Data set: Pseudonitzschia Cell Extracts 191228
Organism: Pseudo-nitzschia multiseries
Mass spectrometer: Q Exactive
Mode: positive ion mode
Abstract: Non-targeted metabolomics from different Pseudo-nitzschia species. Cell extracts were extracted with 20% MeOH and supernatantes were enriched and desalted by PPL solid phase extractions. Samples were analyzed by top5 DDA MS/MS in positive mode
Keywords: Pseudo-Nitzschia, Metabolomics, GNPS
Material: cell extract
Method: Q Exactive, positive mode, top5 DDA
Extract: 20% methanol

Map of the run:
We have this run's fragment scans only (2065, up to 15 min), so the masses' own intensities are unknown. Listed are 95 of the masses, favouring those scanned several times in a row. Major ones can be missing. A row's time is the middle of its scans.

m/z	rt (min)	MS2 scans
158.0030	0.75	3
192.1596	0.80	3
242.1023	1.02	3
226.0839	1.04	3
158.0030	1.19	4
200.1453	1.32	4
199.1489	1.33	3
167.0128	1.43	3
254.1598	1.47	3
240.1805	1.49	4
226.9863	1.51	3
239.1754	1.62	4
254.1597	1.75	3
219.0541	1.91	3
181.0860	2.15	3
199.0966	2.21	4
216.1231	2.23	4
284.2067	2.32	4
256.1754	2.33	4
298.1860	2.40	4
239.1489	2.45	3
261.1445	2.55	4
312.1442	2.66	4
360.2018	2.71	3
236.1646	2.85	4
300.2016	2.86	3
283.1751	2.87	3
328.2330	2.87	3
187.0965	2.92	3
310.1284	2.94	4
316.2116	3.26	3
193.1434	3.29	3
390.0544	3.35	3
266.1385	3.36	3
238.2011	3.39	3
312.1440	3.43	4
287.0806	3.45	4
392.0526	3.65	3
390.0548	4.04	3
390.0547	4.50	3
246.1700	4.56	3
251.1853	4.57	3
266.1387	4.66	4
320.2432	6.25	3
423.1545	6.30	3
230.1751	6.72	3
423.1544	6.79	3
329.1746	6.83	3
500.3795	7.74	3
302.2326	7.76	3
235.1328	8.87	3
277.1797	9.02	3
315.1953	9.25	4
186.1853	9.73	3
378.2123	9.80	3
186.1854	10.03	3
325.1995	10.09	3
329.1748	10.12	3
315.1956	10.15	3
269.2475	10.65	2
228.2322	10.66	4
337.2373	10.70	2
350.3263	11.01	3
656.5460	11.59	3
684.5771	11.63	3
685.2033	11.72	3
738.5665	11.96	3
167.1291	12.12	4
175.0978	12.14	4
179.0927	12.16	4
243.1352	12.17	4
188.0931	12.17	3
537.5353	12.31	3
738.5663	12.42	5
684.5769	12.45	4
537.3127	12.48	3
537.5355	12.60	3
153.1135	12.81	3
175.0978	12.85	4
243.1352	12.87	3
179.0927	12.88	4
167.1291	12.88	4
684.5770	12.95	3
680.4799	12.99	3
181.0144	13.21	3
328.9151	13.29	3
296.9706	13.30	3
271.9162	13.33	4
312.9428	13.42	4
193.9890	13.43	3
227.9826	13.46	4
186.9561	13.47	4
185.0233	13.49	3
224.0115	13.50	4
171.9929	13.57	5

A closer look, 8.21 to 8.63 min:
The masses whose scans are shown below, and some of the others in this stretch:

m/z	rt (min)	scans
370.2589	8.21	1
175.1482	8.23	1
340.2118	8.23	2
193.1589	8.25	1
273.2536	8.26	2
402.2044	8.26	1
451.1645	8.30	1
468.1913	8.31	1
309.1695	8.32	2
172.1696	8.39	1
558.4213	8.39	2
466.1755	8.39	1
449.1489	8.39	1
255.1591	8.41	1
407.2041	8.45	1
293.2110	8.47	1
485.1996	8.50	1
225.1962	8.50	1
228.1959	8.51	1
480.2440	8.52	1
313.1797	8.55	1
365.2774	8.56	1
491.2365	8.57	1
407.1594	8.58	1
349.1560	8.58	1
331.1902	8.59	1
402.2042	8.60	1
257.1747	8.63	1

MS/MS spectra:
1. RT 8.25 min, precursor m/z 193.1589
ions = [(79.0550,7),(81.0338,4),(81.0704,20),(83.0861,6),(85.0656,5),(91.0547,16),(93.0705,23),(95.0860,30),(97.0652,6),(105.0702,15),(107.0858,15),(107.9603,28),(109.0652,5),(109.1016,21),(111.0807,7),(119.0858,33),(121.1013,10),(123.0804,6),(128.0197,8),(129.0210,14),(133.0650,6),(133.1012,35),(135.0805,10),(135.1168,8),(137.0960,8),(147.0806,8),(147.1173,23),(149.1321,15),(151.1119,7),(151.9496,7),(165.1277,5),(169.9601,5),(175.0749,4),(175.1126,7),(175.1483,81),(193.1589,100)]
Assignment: Composition C13H21O+; not identified further. May be an in-source fragment. Estimated probability 1.00.
Peak formulas, by exact mass:
193.1589 = precursor
175.1483 = C13H19+ loss of H2O
165.1277 = C11H17O+ loss of C2H4
151.1119 = C10H15O+ loss of C3H6
149.1321 = C11H17+ loss of C2H4O
147.1173 = C11H15+ loss of C2H6O
137.0960 = C9H13O+ loss of C4H8
135.1168 = C10H15+ loss of C3H6O
135.0805 = C9H11O+ loss of C4H10
133.1012 = C10H13+ loss of C3H8O
123.0804 = C8H11O+ loss of C5H10
121.1013 = C9H13+ loss of C4H8O
119.0858 = C9H11+ loss of C4H10O
111.0807 = C7H11O+ loss of C6H10
109.1016 = C8H13+ loss of C5H8O
109.0652 = C7H9O+ loss of C6H12
107.0858 = C8H11+ loss of C5H10O
105.0702 = C8H9+ loss of C5H12O
97.0652 = C6H9O+ loss of C7H12
95.0860 = C7H11+ loss of C6H10O
93.0705 = C7H9+
91.0547 = C7H7+
85.0656 = C5H9O+
83.0861 = C6H11+
81.0704 = C6H9+
81.0338 = C5H5O+
79.0550 = C6H7+

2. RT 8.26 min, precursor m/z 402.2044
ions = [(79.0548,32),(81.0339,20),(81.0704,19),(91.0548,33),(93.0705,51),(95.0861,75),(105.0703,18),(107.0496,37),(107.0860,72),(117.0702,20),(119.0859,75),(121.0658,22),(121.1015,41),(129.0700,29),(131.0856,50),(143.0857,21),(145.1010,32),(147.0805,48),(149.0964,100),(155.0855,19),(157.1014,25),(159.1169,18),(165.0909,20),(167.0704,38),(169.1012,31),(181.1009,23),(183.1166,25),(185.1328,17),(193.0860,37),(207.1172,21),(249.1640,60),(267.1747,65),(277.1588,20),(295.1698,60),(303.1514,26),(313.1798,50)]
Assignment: Composition C20H33ClNO5+; not identified further. Another ion of the same compound would help confirm this. Estimated probability 0.94.
Peak formulas, by exact mass:
303.1514 = C19H24ClO+
295.1698 = C17H26ClNO+•
267.1747 = C19H23O+
249.1640 = C19H21+
207.1172 = C16H15+
193.0860 = C11H13O3+
185.1328 = C14H17+
183.1166 = C14H15+
181.1009 = C14H13+
169.1012 = C13H13+
167.0704 = C9H11O3+
165.0909 = C10H13O2+
159.1169 = C12H15+
157.1014 = C12H13+
155.0855 = C12H11+
149.0964 = C10H13O+
147.0805 = C10H11O+
145.1010 = C11H13+
143.0857 = C11H11+
131.0856 = C10H11+
129.0700 = C10H9+
121.1015 = C9H13+
121.0658 = C8H9O+
119.0859 = C9H11+
117.0702 = C9H9+
107.0860 = C8H11+
107.0496 = C7H7O+
105.0703 = C8H9+
95.0861 = C7H11+
93.0705 = C7H9+
91.0548 = C7H7+
81.0704 = C6H9+
81.0339 = C5H5O+
79.0548 = C6H7+

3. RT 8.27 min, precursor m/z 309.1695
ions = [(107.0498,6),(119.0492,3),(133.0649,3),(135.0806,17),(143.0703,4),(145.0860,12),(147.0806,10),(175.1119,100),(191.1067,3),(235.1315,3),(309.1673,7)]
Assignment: Composition C17H25O5+; not identified further. Estimated probability 0.97.
Peak formulas, by exact mass:
309.1673 = precursor
175.1119 = C12H15O+
147.0806 = C10H11O+
145.0860 = C7H13O3+
143.0703 = C7H11O3+
135.0806 = C9H11O+
107.0498 = C7H7O+

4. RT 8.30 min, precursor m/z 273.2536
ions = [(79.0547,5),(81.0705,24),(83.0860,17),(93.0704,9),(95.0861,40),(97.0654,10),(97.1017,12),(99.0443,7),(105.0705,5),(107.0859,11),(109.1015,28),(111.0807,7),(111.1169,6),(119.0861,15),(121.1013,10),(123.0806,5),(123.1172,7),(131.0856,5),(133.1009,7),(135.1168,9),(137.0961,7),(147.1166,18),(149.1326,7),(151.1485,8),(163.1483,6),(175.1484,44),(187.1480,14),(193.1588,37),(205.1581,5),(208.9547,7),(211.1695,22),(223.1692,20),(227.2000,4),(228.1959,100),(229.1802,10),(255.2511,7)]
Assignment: Precursor loses C2H7N to 228.1959. Small ions: 111.1169 C8H15+, 97.1017 C7H13+, 83.0860 C6H11+. Tentative formulas, best first: C15H33N2O2+ 0.31. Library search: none.

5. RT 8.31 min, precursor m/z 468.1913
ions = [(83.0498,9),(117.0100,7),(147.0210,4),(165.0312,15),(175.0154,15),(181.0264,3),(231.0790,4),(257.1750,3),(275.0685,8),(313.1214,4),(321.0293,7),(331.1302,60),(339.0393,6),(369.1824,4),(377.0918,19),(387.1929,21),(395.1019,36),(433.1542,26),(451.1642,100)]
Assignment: Precursor loses H2O + NH3 to 433.1542. Small ions: 83.0498 C5H7O+. No formula scored well. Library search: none.

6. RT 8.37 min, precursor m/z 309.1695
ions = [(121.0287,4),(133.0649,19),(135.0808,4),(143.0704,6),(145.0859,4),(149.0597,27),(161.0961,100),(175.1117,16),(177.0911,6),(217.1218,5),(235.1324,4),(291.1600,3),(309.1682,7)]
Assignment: Best ion formula, uncertain: C17H25O5+. Estimated probability 0.81.
Peak formulas, by exact mass:
309.1682 = precursor
177.0911 = C11H13O2+
175.1117 = C12H15O+
161.0961 = C11H13O+
149.0597 = C9H9O2+
145.0859 = C7H13O3+
143.0704 = C7H11O3+
135.0808 = C9H11O+
133.0649 = C9H9O+

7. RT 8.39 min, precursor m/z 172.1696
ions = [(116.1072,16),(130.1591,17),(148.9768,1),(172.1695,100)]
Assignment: Likely formula C10H21NO ([M+H]+, ion C10H22NO+). Estimated probability 0.98. Class: Carboxylic acids and derivatives.
Peak formulas, by exact mass:
172.1695 = precursor
130.1591 = C8H20N+ loss of C2H2O
116.1072 = C6H14NO+ loss of C4H8
Ranked candidates for C10H21NO [M+H]+:
N,N-Dibutylacetamide, CCCCN(CCCC)C(C)=O, p=0.17
not listed, p=0.83

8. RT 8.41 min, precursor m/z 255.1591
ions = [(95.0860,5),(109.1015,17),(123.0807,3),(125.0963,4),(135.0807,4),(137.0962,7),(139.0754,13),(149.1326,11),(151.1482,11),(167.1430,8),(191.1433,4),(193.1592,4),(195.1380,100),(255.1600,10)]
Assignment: Likely formula C14H22O4 ([M+H]+, ion C14H23O4+). Estimated probability 0.91.
Peak formulas, by exact mass:
255.1600 = precursor
195.1380 = C12H19O2+ loss of C2H4O2
167.1430 = C11H19O+ loss of C3H4O3
151.1482 = C11H19+
149.1326 = C11H17+
139.0754 = C8H11O2+
137.0962 = C9H13O+
135.0807 = C9H11O+
125.0963 = C8H13O+
109.1015 = C8H13+
95.0860 = C7H11+

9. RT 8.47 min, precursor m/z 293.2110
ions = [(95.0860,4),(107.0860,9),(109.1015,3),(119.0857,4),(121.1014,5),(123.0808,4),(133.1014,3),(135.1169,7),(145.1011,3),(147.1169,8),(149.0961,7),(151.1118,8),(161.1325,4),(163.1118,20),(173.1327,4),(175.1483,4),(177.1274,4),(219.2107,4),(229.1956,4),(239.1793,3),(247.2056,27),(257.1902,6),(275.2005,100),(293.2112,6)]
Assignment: Likely formula C18H28O3 ([M+H]+, ion C18H29O3+). Estimated probability 0.72.
Peak formulas, by exact mass:
293.2112 = precursor
275.2005 = C18H27O2+ loss of H2O
257.1902 = C18H25O+ loss of 2 H2O
247.2056 = C17H27O+ loss of CH2O2
229.1956 = C17H25+ loss of CH2O2 + H2O
175.1483 = C13H19+
163.1118 = C11H15O+
161.1325 = C12H17+
151.1118 = C10H15O+
149.0961 = C10H13O+
147.1169 = C11H15+
135.1169 = C10H15+
123.0808 = C8H11O+
121.1014 = C9H13+
107.0860 = C8H11+
Ranked candidates for C18H28O3 [M+H]+:
FA 18:4+1O, CCC=CCC1C(=O)C=CC1CCCCCCCC(=O)O, p=0.08
10-OPDA, CCC=CCC1C=CC(=O)C1CCCCCCCC(=O)O, p=0.05
not listed, p=0.87

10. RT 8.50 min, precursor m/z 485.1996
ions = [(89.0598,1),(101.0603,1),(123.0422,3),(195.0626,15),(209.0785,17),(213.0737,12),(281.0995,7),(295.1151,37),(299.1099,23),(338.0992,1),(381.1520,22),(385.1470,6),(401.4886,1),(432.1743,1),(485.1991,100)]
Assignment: Likely formula C21H34O11 ([M+Na]+, ion C21H34NaO11+). Estimated probability 1.00.
Peak formulas, by exact mass:
485.1991 = precursor
385.1470 = C16H26NaO9+
381.1520 = C17H26NaO8+
295.1151 = C13H20NaO6+
281.0995 = C12H18NaO6+
213.0737 = C8H14NaO5+
209.0785 = C9H14NaO4+
195.0626 = C8H12NaO4+
123.0422 = C5H8NaO2+
Ranked candidates for C21H34O11 [M+Na]+:
COC(=O)CC(C)OC(=O)CC(C)OC(=O)CC(C)OC(=O)CC(C)OC(=O)CC(C)O (in silico), p=0.23
not listed, p=0.77

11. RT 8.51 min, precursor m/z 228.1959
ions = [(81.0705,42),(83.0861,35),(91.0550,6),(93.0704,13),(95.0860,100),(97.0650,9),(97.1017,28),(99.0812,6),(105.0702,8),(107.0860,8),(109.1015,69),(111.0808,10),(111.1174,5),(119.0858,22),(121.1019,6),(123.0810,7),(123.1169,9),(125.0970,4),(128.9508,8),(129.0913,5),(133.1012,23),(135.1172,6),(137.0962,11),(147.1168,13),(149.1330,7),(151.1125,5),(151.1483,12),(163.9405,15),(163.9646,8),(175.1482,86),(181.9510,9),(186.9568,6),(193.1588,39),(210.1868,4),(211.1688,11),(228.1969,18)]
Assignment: Composition C13H26NO2+; not identified further. Estimated probability 1.00.
Peak formulas, by exact mass:
228.1969 = precursor
210.1868 = C13H24NO+ loss of H2O
193.1588 = C13H21O+ loss of H2O + NH3
175.1482 = C13H19+ loss of 2 H2O + NH3
151.1483 = C11H19+ loss of C2H7NO2
151.1125 = C10H15O+
149.1330 = C11H17+
147.1168 = C11H15+
135.1172 = C10H15+
133.1012 = C10H13+
129.0913 = C7H13O2+ loss of C6H13N
125.0970 = C8H13O+
123.1169 = C9H15+
123.0810 = C8H11O+
121.1019 = C9H13+
119.0858 = C9H11+
111.1174 = C8H15+
111.0808 = C7H11O+
109.1015 = C8H13+
107.0860 = C8H11+
105.0702 = C8H9+
99.0812 = C6H11O+
97.1017 = C7H13+
97.0650 = C6H9O+
95.0860 = C7H11+
93.0704 = C7H9+
91.0550 = C7H7+
83.0861 = C6H11+
81.0705 = C6H9+

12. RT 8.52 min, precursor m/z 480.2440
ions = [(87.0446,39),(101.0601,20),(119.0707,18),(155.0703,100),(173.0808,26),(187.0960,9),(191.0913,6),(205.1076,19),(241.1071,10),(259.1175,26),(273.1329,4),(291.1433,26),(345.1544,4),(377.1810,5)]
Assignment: Elutes with scan 10, and the two masses fit one molecule, C21H34O11, as [M+Na]+ there and [M+NH4]+ here. So this ion is probably C21H38NO11+.
Peak formulas, by exact mass:
377.1810 = C17H29O9+
345.1544 = C16H25O8+
259.1175 = C12H19O6+
241.1071 = C12H17O5+
205.1076 = C9H17O5+
191.0913 = C8H15O5+
187.0960 = C9H15O4+
173.0808 = C8H13O4+
155.0703 = C8H11O3+
119.0707 = C5H11O3+
101.0601 = C5H9O2+
87.0446 = C4H7O2+
Ranked candidates for C21H34O11 [M+NH4]+:
COC(=O)CC(C)OC(=O)CC(C)OC(=O)CC(C)OC(=O)CC(C)OC(=O)CC(C)O (in silico), p=0.18
not listed, p=0.82

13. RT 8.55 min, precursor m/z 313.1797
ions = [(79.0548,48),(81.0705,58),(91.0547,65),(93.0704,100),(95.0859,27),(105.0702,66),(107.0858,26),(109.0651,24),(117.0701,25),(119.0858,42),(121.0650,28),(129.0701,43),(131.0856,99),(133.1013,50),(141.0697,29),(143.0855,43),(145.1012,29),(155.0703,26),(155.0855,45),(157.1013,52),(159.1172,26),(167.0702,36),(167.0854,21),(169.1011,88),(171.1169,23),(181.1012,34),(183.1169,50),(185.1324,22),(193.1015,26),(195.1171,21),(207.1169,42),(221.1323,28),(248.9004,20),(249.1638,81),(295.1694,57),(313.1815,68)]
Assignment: Composition C20H25O3+; not identified further. Estimated probability 0.94.
Peak formulas, by exact mass:
313.1815 = precursor
295.1694 = C20H23O2+ loss of H2O
249.1638 = C19H21+ loss of CH2O2 + H2O
221.1323 = C17H17+ loss of C3H8O3
207.1169 = C16H15+
195.1171 = C15H15+
193.1015 = C15H13+
185.1324 = C14H17+
183.1169 = C14H15+
181.1012 = C14H13+
171.1169 = C13H15+
169.1011 = C13H13+
167.0854 = C13H11+
167.0702 = C9H11O3+
159.1172 = C12H15+
157.1013 = C12H13+
155.0855 = C12H11+
155.0703 = C8H11O3+
145.1012 = C11H13+
143.0855 = C11H11+
141.0697 = C11H9+
133.1013 = C10H13+
131.0856 = C10H11+
129.0701 = C10H9+
121.0650 = C8H9O+
119.0858 = C9H11+
117.0701 = C9H9+
109.0651 = C7H9O+
107.0858 = C8H11+
105.0702 = C8H9+
95.0859 = C7H11+
93.0704 = C7H9+
91.0547 = C7H7+
81.0705 = C6H9+
79.0548 = C6H7+

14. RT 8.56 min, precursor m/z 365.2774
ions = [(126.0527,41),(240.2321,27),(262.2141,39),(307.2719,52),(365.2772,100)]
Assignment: Lauramidopropyl betaine, CCCCCCCCCCCC(=O)NCCC[N+](C)(C)CC(=O)[O-] or a close isomer (C19H38N2O3, [M+Na]+). Estimated probability 0.94.
Peak formulas, by exact mass:
365.2772 = precursor
307.2719 = C17H36N2NaO+ loss of C2H2O2
262.2141 = C15H29NNaO+
240.2321 = C15H30NO+
126.0527 = C4H9NNaO2+

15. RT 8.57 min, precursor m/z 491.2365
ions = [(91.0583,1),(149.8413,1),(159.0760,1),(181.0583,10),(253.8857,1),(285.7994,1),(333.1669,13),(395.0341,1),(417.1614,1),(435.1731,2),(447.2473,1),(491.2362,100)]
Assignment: Precursor loses CO2 to 447.2473. Tentative formulas, best first: C23H36N2NaO8+ 0.21. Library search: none.

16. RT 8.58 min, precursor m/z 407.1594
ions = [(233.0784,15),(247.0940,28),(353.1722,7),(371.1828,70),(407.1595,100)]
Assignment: Likely formula C20H29ClO5 ([M+Na]+, ion C20H29ClNaO5+). Estimated probability 0.85.
Peak formulas, by exact mass:
407.1595 = precursor
371.1828 = C20H28NaO5+ loss of HCl
247.0940 = C12H16NaO4+
233.0784 = C11H14NaO4+

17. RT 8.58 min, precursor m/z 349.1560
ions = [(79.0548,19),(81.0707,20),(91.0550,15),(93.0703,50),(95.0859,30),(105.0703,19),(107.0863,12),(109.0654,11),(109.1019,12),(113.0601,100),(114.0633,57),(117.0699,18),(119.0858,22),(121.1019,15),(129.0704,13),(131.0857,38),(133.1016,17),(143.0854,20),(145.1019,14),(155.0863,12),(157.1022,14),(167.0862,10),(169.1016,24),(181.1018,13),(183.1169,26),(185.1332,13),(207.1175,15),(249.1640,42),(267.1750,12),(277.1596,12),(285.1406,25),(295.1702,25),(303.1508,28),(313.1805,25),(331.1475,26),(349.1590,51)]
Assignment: Precursor loses H2O to 331.1475, HCl to 313.1805, CH2O2 to 303.1508, CH2O2 + H2O to 285.1406. Small ions: 169.1016 C13H13+, 167.0862 C13H11+, 155.0863 C12H11+, 145.1019 C11H13+, 133.1016 C10H13+, 131.0857 C10H11+, 129.0704 C10H9+, 121.1019 C9H13+, 119.0858 C9H11+, 117.0699 C9H9+, 113.0601 C6H9O2+, 109.1019 C8H13+, 109.0654 C7H9O+, 107.0863 C8H11+, 105.0703 C8H9+, 95.0859 C7H11+, 93.0703 C7H9+, 79.0548 C6H7+. No formula scored well. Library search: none.

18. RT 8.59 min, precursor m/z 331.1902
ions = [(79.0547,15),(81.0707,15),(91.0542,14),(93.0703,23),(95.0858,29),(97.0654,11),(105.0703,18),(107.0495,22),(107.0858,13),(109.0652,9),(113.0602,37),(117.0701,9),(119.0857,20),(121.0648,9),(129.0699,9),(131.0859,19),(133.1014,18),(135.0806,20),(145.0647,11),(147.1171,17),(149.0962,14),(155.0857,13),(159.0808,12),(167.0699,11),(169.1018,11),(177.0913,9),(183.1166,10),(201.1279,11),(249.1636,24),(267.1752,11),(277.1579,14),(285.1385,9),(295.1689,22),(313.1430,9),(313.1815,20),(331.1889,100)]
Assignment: Precursor loses H2O to 313.1815, 2 H2O to 295.1689, CH2O2 + H2O to 267.1752. Small ions: 169.1018 C13H13+, 155.0857 C12H11+, 149.0962 C10H13O+, 147.1171 C11H15+, 135.0806 C9H11O+, 133.1014 C10H13+, 131.0859 C10H11+, 129.0699 C10H9+, 121.0648 C8H9O+, 119.0857 C9H11+, 117.0701 C9H9+, 113.0602 C6H9O2+, 109.0652 C7H9O+, 107.0858 C8H11+, 107.0495 C7H7O+, 105.0703 C8H9+, 97.0654 C6H9O+, 95.0858 C7H11+, 93.0703 C7H9+, 91.0542 C7H7+, 79.0547 C6H7+. No formula scored well. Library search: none.

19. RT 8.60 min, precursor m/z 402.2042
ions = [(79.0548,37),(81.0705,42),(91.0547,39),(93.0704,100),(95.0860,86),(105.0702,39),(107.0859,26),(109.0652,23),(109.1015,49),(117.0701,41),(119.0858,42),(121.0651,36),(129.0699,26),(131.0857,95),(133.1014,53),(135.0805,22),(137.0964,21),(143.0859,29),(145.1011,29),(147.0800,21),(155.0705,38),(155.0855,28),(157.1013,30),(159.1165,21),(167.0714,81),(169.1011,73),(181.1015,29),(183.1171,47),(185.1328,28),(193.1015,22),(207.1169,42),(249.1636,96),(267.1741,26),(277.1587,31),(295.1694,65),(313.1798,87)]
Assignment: Likely formula C20H29ClO5 ([M+NH4]+, ion C20H33ClNO5+). Another ion of the same compound would help confirm this. Estimated probability 0.78.
Peak formulas, by exact mass:
249.1636 = C19H21+
207.1169 = C16H15+
193.1015 = C15H13+
185.1328 = C14H17+
183.1171 = C14H15+
181.1015 = C14H13+
169.1011 = C13H13+
167.0714 = C9H11O3+
159.1165 = C12H15+
157.1013 = C12H13+
155.0855 = C12H11+
155.0705 = C8H11O3+
147.0800 = C10H11O+
145.1011 = C11H13+
143.0859 = C11H11+
137.0964 = C9H13O+
135.0805 = C9H11O+
133.1014 = C10H13+
131.0857 = C10H11+
129.0699 = C10H9+
121.0651 = C8H9O+
119.0858 = C9H11+
117.0701 = C9H9+
109.1015 = C8H13+
109.0652 = C7H9O+
107.0859 = C8H11+
105.0702 = C8H9+
95.0860 = C7H11+
93.0704 = C7H9+
91.0547 = C7H7+
81.0705 = C6H9+
79.0548 = C6H7+

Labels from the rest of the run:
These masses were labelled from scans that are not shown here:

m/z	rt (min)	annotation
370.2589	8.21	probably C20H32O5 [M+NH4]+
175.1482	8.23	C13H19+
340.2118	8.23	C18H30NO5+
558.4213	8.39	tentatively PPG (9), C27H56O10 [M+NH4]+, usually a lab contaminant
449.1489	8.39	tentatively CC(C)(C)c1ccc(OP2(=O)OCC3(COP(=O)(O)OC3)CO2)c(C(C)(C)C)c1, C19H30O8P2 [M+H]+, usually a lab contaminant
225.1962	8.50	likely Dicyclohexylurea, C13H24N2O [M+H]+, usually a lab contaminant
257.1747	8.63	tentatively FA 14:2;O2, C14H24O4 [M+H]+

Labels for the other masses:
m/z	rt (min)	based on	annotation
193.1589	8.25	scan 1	C13H21O+
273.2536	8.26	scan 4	not assigned
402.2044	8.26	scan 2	probably C20H33ClNO5+
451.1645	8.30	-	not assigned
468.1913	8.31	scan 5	not assigned
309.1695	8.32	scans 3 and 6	C17H25O5+
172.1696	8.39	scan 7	probably C10H21NO [M+H]+
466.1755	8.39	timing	probably [M+NH4]+ of the molecule that gives 449.1489 (C19H30O8P2), usually a lab contaminant
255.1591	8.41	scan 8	probably C14H22O4 [M+H]+
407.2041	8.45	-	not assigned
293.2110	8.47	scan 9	probably C18H28O3 [M+H]+
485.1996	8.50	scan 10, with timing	probably [M+Na]+ of the molecule that gives 480.2440 (C21H34O11)
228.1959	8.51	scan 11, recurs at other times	C13H26NO2+ (perhaps background, or a peak's tail)
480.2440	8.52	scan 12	probably C21H34O11 [M+NH4]+
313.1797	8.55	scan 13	C20H25O3+
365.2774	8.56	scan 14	Lauramidopropyl betaine or an isomer, C19H38N2O3 [M+Na]+, usually a lab contaminant
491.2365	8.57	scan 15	not assigned
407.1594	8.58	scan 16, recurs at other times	probably C20H29ClO5 [M+Na]+ (perhaps background, or a peak's tail)
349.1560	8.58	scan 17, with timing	probably [M+H-2H2O]+ of the molecule that gives 402.2042 (C20H29ClO5)
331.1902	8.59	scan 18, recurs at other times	not assigned (perhaps background, or a peak's tail)
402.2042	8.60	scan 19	probably C20H29ClO5 [M+NH4]+

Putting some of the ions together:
- At 8.39 min, 2 masses probably come from one molecule, tentatively CC(C)(C)c1ccc(OP2(=O)OCC3(COP(=O)(O)OC3)CO2)c(C(C)(C)C)c1 (C19H30O8P2), usually a lab contaminant: 449.1489 [M+H]+ and 466.1755 [M+NH4]+.
- At 8.52 min, 2 masses probably come from one molecule, C21H34O11: 480.2440 [M+NH4]+ and 485.1996 [M+Na]+.
- At 8.60 min, 2 masses probably come from one molecule, C20H29ClO5: 402.2042 [M+NH4]+ and 349.1560 [M+H-2H2O]+.